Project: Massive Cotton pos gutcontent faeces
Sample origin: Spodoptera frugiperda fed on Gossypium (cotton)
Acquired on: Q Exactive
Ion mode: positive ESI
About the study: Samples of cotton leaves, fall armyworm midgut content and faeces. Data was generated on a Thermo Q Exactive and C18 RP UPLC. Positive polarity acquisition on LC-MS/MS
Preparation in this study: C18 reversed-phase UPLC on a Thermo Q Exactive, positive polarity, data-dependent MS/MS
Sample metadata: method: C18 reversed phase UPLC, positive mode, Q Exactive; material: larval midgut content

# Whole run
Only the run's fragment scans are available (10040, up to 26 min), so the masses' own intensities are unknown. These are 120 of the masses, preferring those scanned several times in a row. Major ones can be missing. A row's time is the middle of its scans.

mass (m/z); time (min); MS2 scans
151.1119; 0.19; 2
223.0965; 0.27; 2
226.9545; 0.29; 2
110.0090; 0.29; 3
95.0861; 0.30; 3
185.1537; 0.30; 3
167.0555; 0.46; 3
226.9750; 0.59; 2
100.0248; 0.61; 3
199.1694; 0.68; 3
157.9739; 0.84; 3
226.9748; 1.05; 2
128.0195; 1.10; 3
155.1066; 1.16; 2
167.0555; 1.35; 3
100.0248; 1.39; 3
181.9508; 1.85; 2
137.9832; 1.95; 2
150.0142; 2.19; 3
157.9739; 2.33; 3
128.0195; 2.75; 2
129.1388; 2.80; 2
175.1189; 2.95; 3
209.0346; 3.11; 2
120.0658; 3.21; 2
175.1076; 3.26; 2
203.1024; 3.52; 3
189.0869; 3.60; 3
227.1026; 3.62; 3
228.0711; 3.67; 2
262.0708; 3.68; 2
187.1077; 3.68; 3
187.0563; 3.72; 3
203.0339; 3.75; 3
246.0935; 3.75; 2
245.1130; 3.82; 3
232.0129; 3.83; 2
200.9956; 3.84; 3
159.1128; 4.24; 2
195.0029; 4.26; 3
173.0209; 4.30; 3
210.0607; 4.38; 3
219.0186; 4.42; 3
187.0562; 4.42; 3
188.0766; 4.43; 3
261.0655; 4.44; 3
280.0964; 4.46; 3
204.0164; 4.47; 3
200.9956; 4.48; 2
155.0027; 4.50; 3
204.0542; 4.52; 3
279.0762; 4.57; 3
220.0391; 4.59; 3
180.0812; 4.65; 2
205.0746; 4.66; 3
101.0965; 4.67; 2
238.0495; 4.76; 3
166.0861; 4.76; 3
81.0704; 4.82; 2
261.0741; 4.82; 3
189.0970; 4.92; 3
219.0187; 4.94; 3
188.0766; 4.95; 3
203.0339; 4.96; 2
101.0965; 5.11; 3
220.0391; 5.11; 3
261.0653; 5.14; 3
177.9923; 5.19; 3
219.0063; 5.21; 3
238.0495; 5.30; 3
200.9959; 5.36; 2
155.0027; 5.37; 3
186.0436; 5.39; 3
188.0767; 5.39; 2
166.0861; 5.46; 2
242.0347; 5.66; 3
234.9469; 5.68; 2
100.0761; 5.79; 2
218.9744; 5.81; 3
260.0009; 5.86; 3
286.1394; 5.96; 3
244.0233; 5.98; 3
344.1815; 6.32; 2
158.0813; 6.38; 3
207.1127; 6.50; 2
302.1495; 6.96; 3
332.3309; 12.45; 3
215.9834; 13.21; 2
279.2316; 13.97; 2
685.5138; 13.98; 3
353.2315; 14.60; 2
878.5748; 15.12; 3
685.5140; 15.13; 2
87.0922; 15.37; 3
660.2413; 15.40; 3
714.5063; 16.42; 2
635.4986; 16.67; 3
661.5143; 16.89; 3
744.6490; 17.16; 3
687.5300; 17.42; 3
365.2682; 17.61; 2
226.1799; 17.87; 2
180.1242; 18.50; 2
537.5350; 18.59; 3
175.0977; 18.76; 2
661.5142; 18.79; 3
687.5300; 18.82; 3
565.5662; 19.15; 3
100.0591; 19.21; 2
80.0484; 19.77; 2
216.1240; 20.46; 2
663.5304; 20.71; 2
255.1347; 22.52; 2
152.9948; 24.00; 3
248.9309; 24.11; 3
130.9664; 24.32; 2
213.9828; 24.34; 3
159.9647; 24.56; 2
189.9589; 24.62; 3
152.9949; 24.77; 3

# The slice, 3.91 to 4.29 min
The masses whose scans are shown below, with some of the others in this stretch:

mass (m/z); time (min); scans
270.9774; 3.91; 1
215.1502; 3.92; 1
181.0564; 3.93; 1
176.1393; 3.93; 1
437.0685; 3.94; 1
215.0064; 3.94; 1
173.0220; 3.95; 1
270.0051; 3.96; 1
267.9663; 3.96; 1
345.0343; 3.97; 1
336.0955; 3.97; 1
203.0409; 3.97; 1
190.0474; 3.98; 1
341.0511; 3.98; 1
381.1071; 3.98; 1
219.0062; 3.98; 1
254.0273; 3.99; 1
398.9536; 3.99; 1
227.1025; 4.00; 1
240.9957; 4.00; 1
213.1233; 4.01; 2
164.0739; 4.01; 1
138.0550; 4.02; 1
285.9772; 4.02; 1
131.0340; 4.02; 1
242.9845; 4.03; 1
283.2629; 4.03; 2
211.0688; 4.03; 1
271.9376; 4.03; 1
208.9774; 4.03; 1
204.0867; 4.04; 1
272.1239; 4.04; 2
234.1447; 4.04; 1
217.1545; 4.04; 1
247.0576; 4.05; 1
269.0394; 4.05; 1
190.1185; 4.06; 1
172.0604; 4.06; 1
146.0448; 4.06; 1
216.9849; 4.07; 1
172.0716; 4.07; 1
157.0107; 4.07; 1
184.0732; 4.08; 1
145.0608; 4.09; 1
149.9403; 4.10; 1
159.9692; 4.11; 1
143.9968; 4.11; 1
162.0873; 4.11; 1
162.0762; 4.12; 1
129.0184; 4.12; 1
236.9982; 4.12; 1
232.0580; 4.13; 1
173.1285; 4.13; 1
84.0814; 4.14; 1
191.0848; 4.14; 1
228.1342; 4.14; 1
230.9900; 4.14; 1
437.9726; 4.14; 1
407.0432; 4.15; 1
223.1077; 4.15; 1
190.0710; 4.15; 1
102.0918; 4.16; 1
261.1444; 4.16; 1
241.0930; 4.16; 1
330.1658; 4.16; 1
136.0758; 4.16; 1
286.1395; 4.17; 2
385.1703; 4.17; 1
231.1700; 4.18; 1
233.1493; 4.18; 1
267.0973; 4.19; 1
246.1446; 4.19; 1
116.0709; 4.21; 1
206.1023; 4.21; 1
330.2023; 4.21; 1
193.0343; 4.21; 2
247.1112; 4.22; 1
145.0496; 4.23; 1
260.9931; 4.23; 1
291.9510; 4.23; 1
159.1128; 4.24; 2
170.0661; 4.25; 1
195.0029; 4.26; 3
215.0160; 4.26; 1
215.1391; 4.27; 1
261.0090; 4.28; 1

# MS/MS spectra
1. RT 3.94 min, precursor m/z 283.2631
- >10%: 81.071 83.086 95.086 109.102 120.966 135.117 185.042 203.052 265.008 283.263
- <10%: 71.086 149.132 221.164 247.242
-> Ion formula C18H35O2+; adduct and structure open. Confidence 1.00.
Fragment ions: m/z 283.263 C18H35O2+ precursor; m/z 247.242 C18H31+ (2 H2O lost); m/z 149.132 C11H17+; m/z 135.117 C10H15+; m/z 109.102 C8H13+; m/z 95.086 C7H11+; m/z 83.086 C6H11+; m/z 81.071 C6H9+; m/z 71.086 C5H11+

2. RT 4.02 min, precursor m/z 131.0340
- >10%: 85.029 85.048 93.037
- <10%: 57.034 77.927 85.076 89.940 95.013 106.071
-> C5H7O4+; most likely C5H6O4 as [M+H]+. No structure assigned. Confidence 0.95.
Ranked candidates for C5H6O4 [M+H]+: Acetylpyruvic acid, CC(=O)CC(=O)C(=O)O 0.28; Itaconic acid, C=C(CC(=O)O)C(=O)O 0.08; other 0.64
Fragment ions: m/z 95.013 C5H3O2+ (2 H2O lost); m/z 85.029 C4H5O2+ (CH2O2 lost); m/z 57.034 C3H5O+ (C2H2O3 lost)

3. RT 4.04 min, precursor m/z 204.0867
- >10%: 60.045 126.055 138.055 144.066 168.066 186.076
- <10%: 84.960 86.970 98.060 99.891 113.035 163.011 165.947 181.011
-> Ion formula C8H14NO5+; adduct and structure open. Confidence 1.00. Class: Organooxygen compounds.
Fragment ions: m/z 186.076 C8H12NO4+ (H2O lost); m/z 168.066 C8H10NO3+ (2 H2O lost); m/z 144.066 C6H10NO3+ (C2H4O2 lost); m/z 138.055 C7H8NO2+; m/z 126.055 C6H8NO2+ (C2H6O3 lost); m/z 98.060 C5H8NO+; m/z 60.045 C2H6NO+

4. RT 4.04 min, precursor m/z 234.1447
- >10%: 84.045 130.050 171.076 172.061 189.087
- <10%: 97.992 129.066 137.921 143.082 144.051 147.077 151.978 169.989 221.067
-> Ion formula C9H20N3O4+; adduct and structure open. Confidence 1.00. Class: Carboxylic acids and derivatives.
Fragment ions: m/z 189.087 C7H13N2O4+ (C2H7N lost); m/z 171.076 C7H11N2O3+; m/z 147.077 C5H11N2O3+ (C4H9NO lost); m/z 143.082 C6H11N2O2+ (C3H9NO2 lost); m/z 130.050 C5H8NO3+; m/z 129.066 C5H9N2O2+; m/z 84.045 C4H6NO+

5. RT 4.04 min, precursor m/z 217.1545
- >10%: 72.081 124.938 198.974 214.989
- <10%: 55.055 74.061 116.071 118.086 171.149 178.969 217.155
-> C10H21N2O3+; most likely C10H20N2O3 as [M+H]+. No structure assigned. Confidence 0.97. Class: Carboxylic acids and derivatives.
Ranked candidates for C10H20N2O3 [M+H]+: Valylvaline, CC(C)C(N)C(=O)NC(C(=O)O)C(C)C 0.13; other 0.87
Fragment ions: m/z 217.155 C10H21N2O3+ precursor; m/z 118.086 C5H12NO2+ (C5H9NO lost); m/z 116.071 C5H10NO2+; m/z 74.061 C3H8NO+; m/z 72.081 C4H10N+; m/z 55.055 C4H7+

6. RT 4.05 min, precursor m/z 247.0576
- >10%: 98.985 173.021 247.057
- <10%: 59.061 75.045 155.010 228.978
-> [M+H]+ of C6H15O8P, probably glycero-3-phospho-(1'-glycerol), O=P(O)(OCC(O)CO)OCC(O)CO. Confidence 0.72.
Ranked candidates for C6H15O8P [M+H]+: glycero-3-phospho-(1'-glycerol), O=P(O)(OCC(O)CO)OCC(O)CO 0.72; O=P(O)(OCC(O)CO)OC(CO)CO 0.04; other 0.24
Fragment ions: m/z 247.057 C6H16O8P+ precursor; m/z 173.021 C3H10O6P+ (C3H6O2 lost); m/z 98.985 H4O4P+

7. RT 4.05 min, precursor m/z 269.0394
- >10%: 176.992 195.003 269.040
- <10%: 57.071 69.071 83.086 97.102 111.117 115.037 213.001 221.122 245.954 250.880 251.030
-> Comes out with scan 6, and the two masses fit one molecule, C6H15O8P, as [M+H]+ there and [M+Na]+ here. That would make the ion C6H15NaO8P+.
Ranked candidates for C6H15O8P [M+Na]+: glycero-3-phospho-(1'-glycerol), O=P(O)(OCC(O)CO)OCC(O)CO 0.41; bis(1,3-dihydroxypropan-2-yl) hydrogen phosphate, O=P(O)(OC(CO)CO)OC(CO)CO 0.08; other 0.51
Fragment ions: m/z 269.040 C6H15NaO8P+ precursor; m/z 251.030 C6H13NaO7P+ (H2O lost); m/z 195.003 C3H9NaO6P+ (C3H6O2 lost); m/z 176.992 C3H7NaO5P+ (C3H8O3 lost); m/z 115.037 C3H8NaO3+; m/z 83.086 C6H11+; m/z 69.071 C5H9+; m/z 57.071 C4H9+

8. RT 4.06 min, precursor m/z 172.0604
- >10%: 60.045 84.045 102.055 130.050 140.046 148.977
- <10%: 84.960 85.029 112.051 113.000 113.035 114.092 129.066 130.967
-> Ion formula C7H10NO4+; adduct and structure open. Confidence 1.00. Class: Carboxylic acids and derivatives. May be an in-source fragment.
Fragment ions: m/z 130.050 C5H8NO3+ (C2H2O lost); m/z 102.055 C4H8NO2+ (C3H2O2 lost); m/z 84.045 C4H6NO+ (C3H4O3 lost); m/z 60.045 C2H6NO+

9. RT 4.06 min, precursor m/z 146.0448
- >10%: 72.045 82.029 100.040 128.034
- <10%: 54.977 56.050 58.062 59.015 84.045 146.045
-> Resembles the [M+H]+ spectrum of Aminoadipate (NC(CCCC(=O)O)C(=O)O, m/z 162.0761); the precursor differs by -CH4. Likely C5H7NO4, observed as [M+H]+. The scaffold is a hypothesis.
Fragment ions: m/z 146.045 C5H8NO4+ precursor; m/z 128.034 C5H6NO3+ (H2O lost); m/z 100.040 C4H6NO2+ (CH2O2 lost); m/z 84.045 C4H6NO+ (CH2O3 lost); m/z 82.029 C4H4NO+ (CH2O2 + H2O lost); m/z 72.045 C3H6NO+ (C2H2O3 lost); m/z 56.050 C3H6N+ (C2H2O4 lost)

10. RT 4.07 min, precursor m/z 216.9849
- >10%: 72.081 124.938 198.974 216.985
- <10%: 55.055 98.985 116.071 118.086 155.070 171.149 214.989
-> Precursor loses H2O to 198.974.

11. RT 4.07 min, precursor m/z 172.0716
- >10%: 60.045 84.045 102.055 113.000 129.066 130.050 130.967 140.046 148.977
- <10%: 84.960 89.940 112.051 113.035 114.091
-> C6H10N3O3+; most likely C6H9N3O3 as [M+H]+. No structure assigned. Confidence 0.82.
Ranked candidates for C6H9N3O3 [M+H]+: N#CNC(=O)CCC(N)C(=O)O (in silico) 0.12; 6-diazo-5-oxo-L-norleucine, [N-]=[N+]=CC(=O)CCC(N)C(=O)O 0.05; other 0.83
Fragment ions: m/z 140.046 C5H6N3O2+ (CH4O lost); m/z 130.050 C5H8NO3+ (CH2N2 lost); m/z 129.066 C5H9N2O2+ (HNCO lost); m/z 113.035 C4H5N2O2+ (C2H5NO lost); m/z 112.051 C4H6N3O+ (C2H4O2 lost); m/z 102.055 C4H8NO2+ (C2H2N2O lost); m/z 84.045 C4H6NO+ (C2H4N2O2 lost); m/z 60.045 C2H6NO+

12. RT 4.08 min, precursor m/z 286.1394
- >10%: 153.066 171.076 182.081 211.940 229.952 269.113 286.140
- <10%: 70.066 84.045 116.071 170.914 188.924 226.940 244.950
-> C12H20N3O5+; most likely C12H19N3O5 as [M+H]+. No structure assigned. Confidence 0.85. Class: Carboxylic acids and derivatives.
Fragment ions: m/z 286.140 C12H20N3O5+ precursor; m/z 269.113 C12H17N2O5+ (NH3 lost); m/z 182.081 C9H12NO3+; m/z 171.076 C7H11N2O3+; m/z 153.066 C7H9N2O2+; m/z 116.071 C5H10NO2+; m/z 84.045 C4H6NO+; m/z 70.066 C4H8N+

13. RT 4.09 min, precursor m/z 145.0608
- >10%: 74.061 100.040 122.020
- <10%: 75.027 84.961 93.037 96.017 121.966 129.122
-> C5H9N2O3+; most likely C5H8N2O3 as [M+H]+. No structure assigned. Confidence 0.76.
Fragment ions: m/z 100.040 C4H6NO2+ (CH3NO lost); m/z 74.061 C3H8NO+ (C2HNO2 lost)

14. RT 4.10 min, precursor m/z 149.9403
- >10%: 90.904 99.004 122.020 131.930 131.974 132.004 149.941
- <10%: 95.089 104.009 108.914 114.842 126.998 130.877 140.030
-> Reads as iron adduct ion (FeC2H5NOCl+). Confidence 0.79.

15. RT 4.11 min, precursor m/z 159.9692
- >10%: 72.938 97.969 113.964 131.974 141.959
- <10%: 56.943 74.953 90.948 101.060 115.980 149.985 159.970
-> Reads as inorganic or metal-containing ion. Confidence 0.80.

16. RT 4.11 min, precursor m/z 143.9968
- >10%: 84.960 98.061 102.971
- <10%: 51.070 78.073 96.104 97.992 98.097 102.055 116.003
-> Reads as calcium adduct ion (CaC4H5N2Na+). Confidence 0.80.

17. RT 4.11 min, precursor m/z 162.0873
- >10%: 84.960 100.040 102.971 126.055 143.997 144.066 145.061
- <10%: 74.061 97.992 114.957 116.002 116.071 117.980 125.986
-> Elutes with scan 13, and together they fit one molecule, C5H8N2O3, as [M+H]+ there and [M+NH4]+ here. The ion is then C5H12N3O3+.

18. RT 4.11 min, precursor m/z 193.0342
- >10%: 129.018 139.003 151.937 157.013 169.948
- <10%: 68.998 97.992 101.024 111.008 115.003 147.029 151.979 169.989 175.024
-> [M+H]+ of Citric acid (C6H8O7); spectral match. O=C(O)CC(O)(CC(=O)O)C(=O)O.
Fragment ions: m/z 157.013 C6H5O5+ (2 H2O lost); m/z 147.029 C5H7O5+ (CH2O2 lost); m/z 129.018 C5H5O4+ (CH2O2 + H2O lost); m/z 115.003 C4H3O4+ (C2H6O3 lost); m/z 111.008 C5H3O3+; m/z 68.998 C3HO2+

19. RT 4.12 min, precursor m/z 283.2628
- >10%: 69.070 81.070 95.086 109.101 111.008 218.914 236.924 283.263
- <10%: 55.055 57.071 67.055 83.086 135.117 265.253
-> Ion formula C18H35O2+; adduct and structure open.

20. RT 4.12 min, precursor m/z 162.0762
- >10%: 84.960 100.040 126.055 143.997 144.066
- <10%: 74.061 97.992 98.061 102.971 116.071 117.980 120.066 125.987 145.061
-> C6H12NO4+; most likely C6H11NO4 as [M+H]+. No structure assigned. Much of the strong signal is not assigned to this ion.

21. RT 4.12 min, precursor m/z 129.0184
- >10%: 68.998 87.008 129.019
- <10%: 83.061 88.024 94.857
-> Tentative composition C5H5O4+. May be an in-source fragment. Confidence 0.73.
Fragment ions: m/z 129.019 C5H5O4+ precursor; m/z 87.008 C3H3O3+ (C2H2O lost); m/z 68.998 C3HO2+ (C2H4O2 lost)

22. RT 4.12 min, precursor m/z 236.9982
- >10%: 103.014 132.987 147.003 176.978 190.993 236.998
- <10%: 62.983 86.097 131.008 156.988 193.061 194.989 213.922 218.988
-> Reads as inorganic or metal-containing ion. A better scan would help confirm this. Confidence 0.78.

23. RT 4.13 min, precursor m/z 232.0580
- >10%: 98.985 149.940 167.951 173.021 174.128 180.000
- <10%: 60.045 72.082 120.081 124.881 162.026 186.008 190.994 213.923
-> Ion formula C5H15NO7P+; adduct and structure open. Confidence 0.96. Class: Glycerophospholipids.
Fragment ions: m/z 173.021 C3H10O6P+ (C2H5NO lost); m/z 98.985 H4O4P+; m/z 72.082 C4H10N+; m/z 60.045 C2H6NO+

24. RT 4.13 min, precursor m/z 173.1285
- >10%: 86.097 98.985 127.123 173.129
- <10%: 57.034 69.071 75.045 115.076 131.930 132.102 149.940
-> Ion formula C8H17N2O2+; adduct and structure open. A better scan would help confirm this. Much of the strong signal is not assigned to this ion.

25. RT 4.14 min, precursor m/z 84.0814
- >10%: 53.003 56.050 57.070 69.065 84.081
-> Ion formula C5H10N+; adduct and structure open. Confidence 0.92.
Ranked candidates for C5H9N [M+H]+: Pentanenitrile, CCCCC#N 0.25; 2-Methylbutyronitrile, CCC(C)C#N 0.05; N-ethylcyclopropen-1-amine, CCNC1=CC1 0.03; other 0.67
Fragment ions: m/z 84.081 C5H10N+ precursor; m/z 57.070 C4H9+ (HCN lost); m/z 56.050 C3H6N+ (C2H4 lost)

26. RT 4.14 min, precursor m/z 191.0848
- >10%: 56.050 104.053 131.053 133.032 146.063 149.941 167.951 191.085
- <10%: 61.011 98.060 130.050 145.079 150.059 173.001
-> C7H15N2O2S+; most likely C7H14N2O2S as [M+H]+. No structure assigned. Confidence 0.75. Class: Carboxylic acids and derivatives.
Ranked candidates for C7H14N2O2S [M+H]+: 2-(1-aminoethylideneamino)-4-methylsulfanylbutanoic acid, CSCCC(N=C(C)N)C(=O)O 0.20; other 0.80
Fragment ions: m/z 191.085 C7H15N2O2S+ precursor; m/z 150.059 C5H12NO2S+ (C2H3N lost); m/z 146.063 C6H12NOS+ (CH3NO lost); m/z 145.079 C6H13N2S+ (CH2O2 lost); m/z 133.032 C5H9O2S+ (C2H6N2 lost); m/z 131.053 C6H11OS+ (CH4N2O lost); m/z 104.053 C4H10NS+ (C3H5NO2 lost); m/z 98.060 C5H8NO+ (C2H7NOS lost); m/z 61.011 C2H5S+; m/z 56.050 C3H6N+

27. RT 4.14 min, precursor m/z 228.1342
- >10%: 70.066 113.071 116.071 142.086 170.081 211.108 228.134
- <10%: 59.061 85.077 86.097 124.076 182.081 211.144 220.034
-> C10H18N3O3+; most likely C10H17N3O3 as [M+H]+. No structure assigned. Confidence 0.96. Class: Carboxylic acids and derivatives.
Fragment ions: m/z 228.134 C10H18N3O3+ precursor; m/z 211.108 C10H15N2O3+ (NH3 lost); m/z 170.081 C8H12NO3+ (C2H6N2 lost); m/z 142.086 C7H12NO2+ (C3H6N2O lost); m/z 124.076 C7H10NO+; m/z 116.071 C5H10NO2+; m/z 113.071 C5H9N2O+; m/z 86.097 C5H12N+; m/z 70.066 C4H8N+

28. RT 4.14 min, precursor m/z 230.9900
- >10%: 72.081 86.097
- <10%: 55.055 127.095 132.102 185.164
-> Appears at about the same time as scan 18, and together they fit one molecule, C6H8O7, as [M+H]+ there and [M+K]+ here. Going by this scan only: Not annotated.

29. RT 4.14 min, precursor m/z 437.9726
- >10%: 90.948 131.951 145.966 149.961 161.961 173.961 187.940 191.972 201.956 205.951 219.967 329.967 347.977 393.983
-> Reads as inorganic or metal-containing ion. Confidence 0.80.

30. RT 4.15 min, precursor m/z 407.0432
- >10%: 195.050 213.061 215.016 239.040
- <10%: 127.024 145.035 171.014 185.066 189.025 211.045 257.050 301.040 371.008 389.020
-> Comes out with scan 18, and together they fit one molecule, C6H8O7, as [M+H]+ there and [2M+Na]+ here. [2M+Na]+ of C6H8O7, probably Citric acid, O=C(O)CC(O)(CC(=O)O)C(=O)O. Confidence 0.81. Class: Carboxylic acids and derivatives. Another ion of the same compound would help confirm this.
Fragment ions: m/z 301.040 C8H13O12+; m/z 257.050 C7H13O10+; m/z 239.040 C7H11O9+; m/z 215.016 C6H8NaO7+; m/z 213.061 C6H13O8+; m/z 195.050 C6H11O7+; m/z 185.066 C5H13O7+

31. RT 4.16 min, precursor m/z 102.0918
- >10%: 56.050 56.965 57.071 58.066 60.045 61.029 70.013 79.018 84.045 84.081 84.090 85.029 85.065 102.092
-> Tentative composition C5H12NO+. Confidence 0.57.
Fragment ions: m/z 102.092 C5H12NO+ precursor; m/z 85.065 C5H9O+ (NH3 lost); m/z 84.081 C5H10N+ (H2O lost); m/z 60.045 C2H6NO+ (C3H6 lost); m/z 58.066 C3H8N+ (C2H4O lost); m/z 57.071 C4H9+ (CH3NO lost); m/z 56.050 C3H6N+ (C2H6O lost)

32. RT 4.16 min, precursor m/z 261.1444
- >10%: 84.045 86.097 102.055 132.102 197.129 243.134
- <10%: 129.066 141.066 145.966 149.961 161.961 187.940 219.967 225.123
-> C11H21N2O5+; most likely C11H20N2O5 as [M+H]+. No structure assigned. Confidence 0.95. Class: Carboxylic acids and derivatives.
Ranked candidates for C11H20N2O5 [M+H]+: Glu-Leu, CC(C)CC(NC(=O)C(N)CCC(=O)O)C(=O)O 0.50; glutamylisoleucine, CCC(C)C(NC(=O)C(N)CCC(=O)O)C(=O)O 0.04; other 0.46
Fragment ions: m/z 243.134 C11H19N2O4+ (H2O lost); m/z 225.123 C11H17N2O3+ (2 H2O lost); m/z 197.129 C10H17N2O2+ (CH2O2 + H2O lost); m/z 141.066 C6H9N2O2+; m/z 132.102 C6H14NO2+; m/z 129.066 C5H9N2O2+; m/z 102.055 C4H8NO2+; m/z 86.097 C5H12N+; m/z 84.045 C4H6NO+

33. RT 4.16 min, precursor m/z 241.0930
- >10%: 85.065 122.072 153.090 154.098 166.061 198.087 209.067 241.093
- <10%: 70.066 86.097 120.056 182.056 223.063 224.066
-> Ion formula C9H13N4O4+; adduct and structure open. Confidence 0.95.
Fragment ions: m/z 241.093 C9H13N4O4+ precursor; m/z 224.066 C9H10N3O4+ (NH3 lost); m/z 209.067 C8H9N4O3+ (CH4O lost); m/z 198.087 C8H12N3O3+ (HNCO lost); m/z 182.056 C7H8N3O3+ (C2H5NO lost); m/z 166.061 C7H8N3O2+ (C2H5NO2 lost); m/z 154.098 C7H12N3O+ (C2HNO3 lost); m/z 153.090 C7H11N3O+•; m/z 122.072 C6H8N3+; m/z 120.056 C6H6N3+; m/z 85.065 C5H9O+; m/z 70.066 C4H8N+

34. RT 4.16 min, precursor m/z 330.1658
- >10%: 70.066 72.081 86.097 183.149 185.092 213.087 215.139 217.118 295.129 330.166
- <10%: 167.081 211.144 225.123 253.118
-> [M+H]+ of C14H23N3O6; a weak lead is Asp-Pro-Val, CC(C)C(NC(=O)C1CCCN1C(=O)C(N)CC(=O)O)C(=O)O or something close to it. Confidence 0.51.
Ranked candidates for C14H23N3O6 [M+H]+: Asp-Pro-Val, CC(C)C(NC(=O)C1CCCN1C(=O)C(N)CC(=O)O)C(=O)O 0.41; other 0.59
Fragment ions: m/z 330.166 C14H24N3O6+ precursor; m/z 295.129 C14H19N2O5+ (H2O + NH3 lost); m/z 225.123 C11H17N2O3+; m/z 217.118 C9H17N2O4+; m/z 215.139 C10H19N2O3+; m/z 213.087 C9H13N2O4+; m/z 211.144 C11H19N2O2+; m/z 185.092 C8H13N2O3+; m/z 183.149 C10H19N2O+; m/z 167.081 C8H11N2O2+; m/z 86.097 C5H12N+; m/z 72.081 C4H10N+; m/z 70.066 C4H8N+

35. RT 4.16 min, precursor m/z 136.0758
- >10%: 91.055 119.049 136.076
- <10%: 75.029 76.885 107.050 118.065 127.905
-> Ion formula C8H10NO+; adduct and structure open. May be an in-source fragment. Confidence 1.00.
Fragment ions: m/z 136.076 C8H10NO+ precursor; m/z 119.049 C8H7O+ (NH3 lost); m/z 118.065 C8H8N+ (H2O lost); m/z 91.055 C7H7+ (CH3NO lost)

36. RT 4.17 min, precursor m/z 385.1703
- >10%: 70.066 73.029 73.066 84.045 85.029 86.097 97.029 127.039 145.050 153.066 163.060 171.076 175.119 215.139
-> Small ions: 171.076 C7H11N2O3+, 153.066 C7H9N2O2+, 127.039 C6H7O3+, 97.029 C5H5O2+, 86.097 C5H12N+, 85.029 C4H5O2+, 84.045 C4H6NO+, 73.066 C4H9O+, 73.029 C3H5O2+, 70.066 C4H8N+. Commonly read as 86.097 (leucine or isoleucine immonium), 84.045 (glutamate or glutamine fragment), 70.066 (proline immonium), though other structures fit.

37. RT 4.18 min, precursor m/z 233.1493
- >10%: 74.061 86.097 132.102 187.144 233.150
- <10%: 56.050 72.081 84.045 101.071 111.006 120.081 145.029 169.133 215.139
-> C10H21N2O4+; most likely C10H20N2O4 as [M+H]+. No structure assigned. Confidence 0.98. Class: Carboxylic acids and derivatives.
Fragment ions: m/z 233.150 C10H21N2O4+ precursor; m/z 215.139 C10H19N2O3+ (H2O lost); m/z 187.144 C9H19N2O2+ (CH2O2 lost); m/z 132.102 C6H14NO2+; m/z 120.081 C8H10N+; m/z 86.097 C5H12N+; m/z 74.061 C3H8NO+; m/z 56.050 C3H6N+

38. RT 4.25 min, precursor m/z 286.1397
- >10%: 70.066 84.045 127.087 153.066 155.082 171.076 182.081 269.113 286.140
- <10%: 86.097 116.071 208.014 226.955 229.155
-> C12H20N3O5+; most likely C12H19N3O5 as [M+H]+. No structure assigned. Confidence 0.95. Class: Carboxylic acids and derivatives.
Fragment ions: m/z 286.140 C12H20N3O5+ precursor; m/z 269.113 C12H17N2O5+ (NH3 lost); m/z 182.081 C9H12NO3+; m/z 171.076 C7H11N2O3+; m/z 155.082 C7H11N2O2+; m/z 153.066 C7H9N2O2+; m/z 127.087 C6H11N2O+; m/z 116.071 C5H10NO2+; m/z 86.097 C5H12N+; m/z 84.045 C4H6NO+; m/z 70.066 C4H8N+

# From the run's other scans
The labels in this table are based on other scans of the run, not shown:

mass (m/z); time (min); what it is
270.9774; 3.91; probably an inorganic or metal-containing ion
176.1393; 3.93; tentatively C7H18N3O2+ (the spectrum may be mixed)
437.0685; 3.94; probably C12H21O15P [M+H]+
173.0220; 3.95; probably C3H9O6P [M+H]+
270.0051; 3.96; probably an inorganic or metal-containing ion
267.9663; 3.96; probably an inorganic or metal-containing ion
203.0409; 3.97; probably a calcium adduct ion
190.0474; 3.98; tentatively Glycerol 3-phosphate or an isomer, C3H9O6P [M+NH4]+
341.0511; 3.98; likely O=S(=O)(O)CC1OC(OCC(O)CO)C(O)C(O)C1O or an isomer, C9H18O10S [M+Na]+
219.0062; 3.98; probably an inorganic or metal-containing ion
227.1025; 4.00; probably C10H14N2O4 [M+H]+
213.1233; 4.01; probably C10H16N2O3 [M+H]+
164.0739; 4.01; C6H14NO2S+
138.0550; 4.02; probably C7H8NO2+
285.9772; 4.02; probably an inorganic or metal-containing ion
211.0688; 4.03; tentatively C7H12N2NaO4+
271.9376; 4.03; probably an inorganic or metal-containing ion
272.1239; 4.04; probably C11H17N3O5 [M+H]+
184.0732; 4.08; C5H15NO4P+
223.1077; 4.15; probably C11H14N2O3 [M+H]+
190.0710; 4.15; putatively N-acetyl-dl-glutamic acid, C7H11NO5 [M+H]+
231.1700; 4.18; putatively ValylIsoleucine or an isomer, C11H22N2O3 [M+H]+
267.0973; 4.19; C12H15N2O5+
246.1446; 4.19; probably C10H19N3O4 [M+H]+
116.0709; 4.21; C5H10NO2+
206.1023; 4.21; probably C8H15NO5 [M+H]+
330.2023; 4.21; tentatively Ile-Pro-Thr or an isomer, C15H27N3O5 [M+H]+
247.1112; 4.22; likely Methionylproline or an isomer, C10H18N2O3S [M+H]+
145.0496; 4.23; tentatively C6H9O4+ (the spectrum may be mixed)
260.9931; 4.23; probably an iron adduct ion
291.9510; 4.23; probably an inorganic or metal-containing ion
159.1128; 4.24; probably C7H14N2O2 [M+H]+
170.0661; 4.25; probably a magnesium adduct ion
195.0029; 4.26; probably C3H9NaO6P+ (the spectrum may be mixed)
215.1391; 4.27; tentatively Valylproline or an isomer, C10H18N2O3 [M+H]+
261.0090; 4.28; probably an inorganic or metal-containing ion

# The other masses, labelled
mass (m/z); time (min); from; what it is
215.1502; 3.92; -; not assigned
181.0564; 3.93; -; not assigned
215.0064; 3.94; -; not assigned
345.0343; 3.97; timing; probably [2M+H]+ of the molecule that gives 190.0474 (tentatively Glycerol 3-phosphate or an isomer)
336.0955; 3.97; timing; probably [M+NH4]+ of the molecule that gives 341.0511 (likely O=S(=O)(O)CC1OC(OCC(O)CO)C(O)C(O)C1O or an isomer)
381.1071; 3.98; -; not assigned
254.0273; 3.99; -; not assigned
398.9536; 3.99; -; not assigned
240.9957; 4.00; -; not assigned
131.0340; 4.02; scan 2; probably C5H6O4 [M+H]+
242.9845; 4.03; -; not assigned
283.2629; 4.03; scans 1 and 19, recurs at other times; C18H35O2+ (perhaps background, or a peak's tail)
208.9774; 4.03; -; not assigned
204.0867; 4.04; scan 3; C8H14NO5+
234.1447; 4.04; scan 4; C9H20N3O4+
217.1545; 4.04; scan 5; probably C10H20N2O3 [M+H]+
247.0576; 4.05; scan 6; likely glycero-3-phospho-(1'-glycerol), C6H15O8P [M+H]+
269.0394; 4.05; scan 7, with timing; probably [M+Na]+ of the molecule that gives 247.0576 (likely glycero-3-phospho-(1'-glycerol))
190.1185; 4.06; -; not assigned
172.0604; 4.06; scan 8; C7H10NO4+
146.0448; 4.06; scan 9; probably C5H7NO4 [M+H]+
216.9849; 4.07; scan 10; not assigned
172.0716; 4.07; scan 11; probably C6H9N3O3 [M+H]+
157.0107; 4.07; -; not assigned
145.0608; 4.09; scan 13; probably C5H8N2O3 [M+H]+
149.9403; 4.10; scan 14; probably an iron adduct ion
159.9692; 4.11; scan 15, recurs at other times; probably an inorganic or metal-containing ion (perhaps background, or a peak's tail)
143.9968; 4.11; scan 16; probably a calcium adduct ion
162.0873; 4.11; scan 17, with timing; probably [M+NH4]+ of the molecule that gives 145.0608 (C5H8N2O3)
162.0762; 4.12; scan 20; probably C6H11NO4 [M+H]+ (the spectrum may be mixed)
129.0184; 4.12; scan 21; tentatively C5H5O4+
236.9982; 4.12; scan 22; probably an inorganic or metal-containing ion
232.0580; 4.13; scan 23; C5H15NO7P+
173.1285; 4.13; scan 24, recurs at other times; probably C8H17N2O2+ (the spectrum may be mixed) (perhaps background, or a peak's tail)
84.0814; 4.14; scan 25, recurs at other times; C5H10N+ (perhaps background, or a peak's tail)
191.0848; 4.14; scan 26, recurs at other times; probably C7H14N2O2S [M+H]+ (perhaps background, or a peak's tail)
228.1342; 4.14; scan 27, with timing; probably [M+H-H2O]+ of the molecule that gives 246.1446 (C10H19N3O4)
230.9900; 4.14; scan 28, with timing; probably [M+K]+ of the molecule that gives 193.0343 (putatively Citric acid)
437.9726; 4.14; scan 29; probably an inorganic or metal-containing ion
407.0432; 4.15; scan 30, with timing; probably [2M+Na]+ of the molecule that gives 193.0343 (putatively Citric acid)
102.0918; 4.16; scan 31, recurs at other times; tentatively C5H12NO+ (perhaps background, or a peak's tail)
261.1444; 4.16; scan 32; probably C11H20N2O5 [M+H]+
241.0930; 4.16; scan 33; C9H13N4O4+
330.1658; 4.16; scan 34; tentatively Asp-Pro-Val or an isomer, C14H23N3O6 [M+H]+
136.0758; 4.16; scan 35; C8H10NO+
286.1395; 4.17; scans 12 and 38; probably C12H19N3O5 [M+H]+
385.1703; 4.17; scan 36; not assigned
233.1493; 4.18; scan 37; probably C10H20N2O4 [M+H]+
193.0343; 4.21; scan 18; putatively Citric acid, C6H8O7 [M+H]+
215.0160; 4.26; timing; probably [M+Na]+ of the molecule that gives 193.0343 (putatively Citric acid)

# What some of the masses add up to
- At 3.98 min, 2 masses probably come from one molecule, tentatively Glycerol 3-phosphate or an isomer (C3H9O6P): 190.0474 [M+NH4]+ and 345.0343 [2M+H]+.
- At 3.98 min, 2 masses probably come from one molecule, likely O=S(=O)(O)CC1OC(OCC(O)CO)C(O)C(O)C1O or an isomer (C9H18O10S): 341.0511 [M+Na]+ and 336.0955 [M+NH4]+.
- At 4.05 min, 2 masses probably come from one molecule, likely glycero-3-phospho-(1'-glycerol) (C6H15O8P): 247.0576 [M+H]+ and 269.0394 [M+Na]+.
- At 4.09 min, 2 masses probably come from one molecule, C5H8N2O3: 145.0608 [M+H]+ and 162.0873 [M+NH4]+.
- At 4.19 min, 2 masses probably come from one molecule, C10H19N3O4: 246.1446 [M+H]+ and 228.1342 [M+H-H2O]+.
- At 4.21 min, 4 masses probably come from one molecule, putatively Citric acid (C6H8O7): 193.0343 [M+H]+, 215.0160 [M+Na]+, 230.9900 [M+K]+ and 407.0432 [2M+Na]+.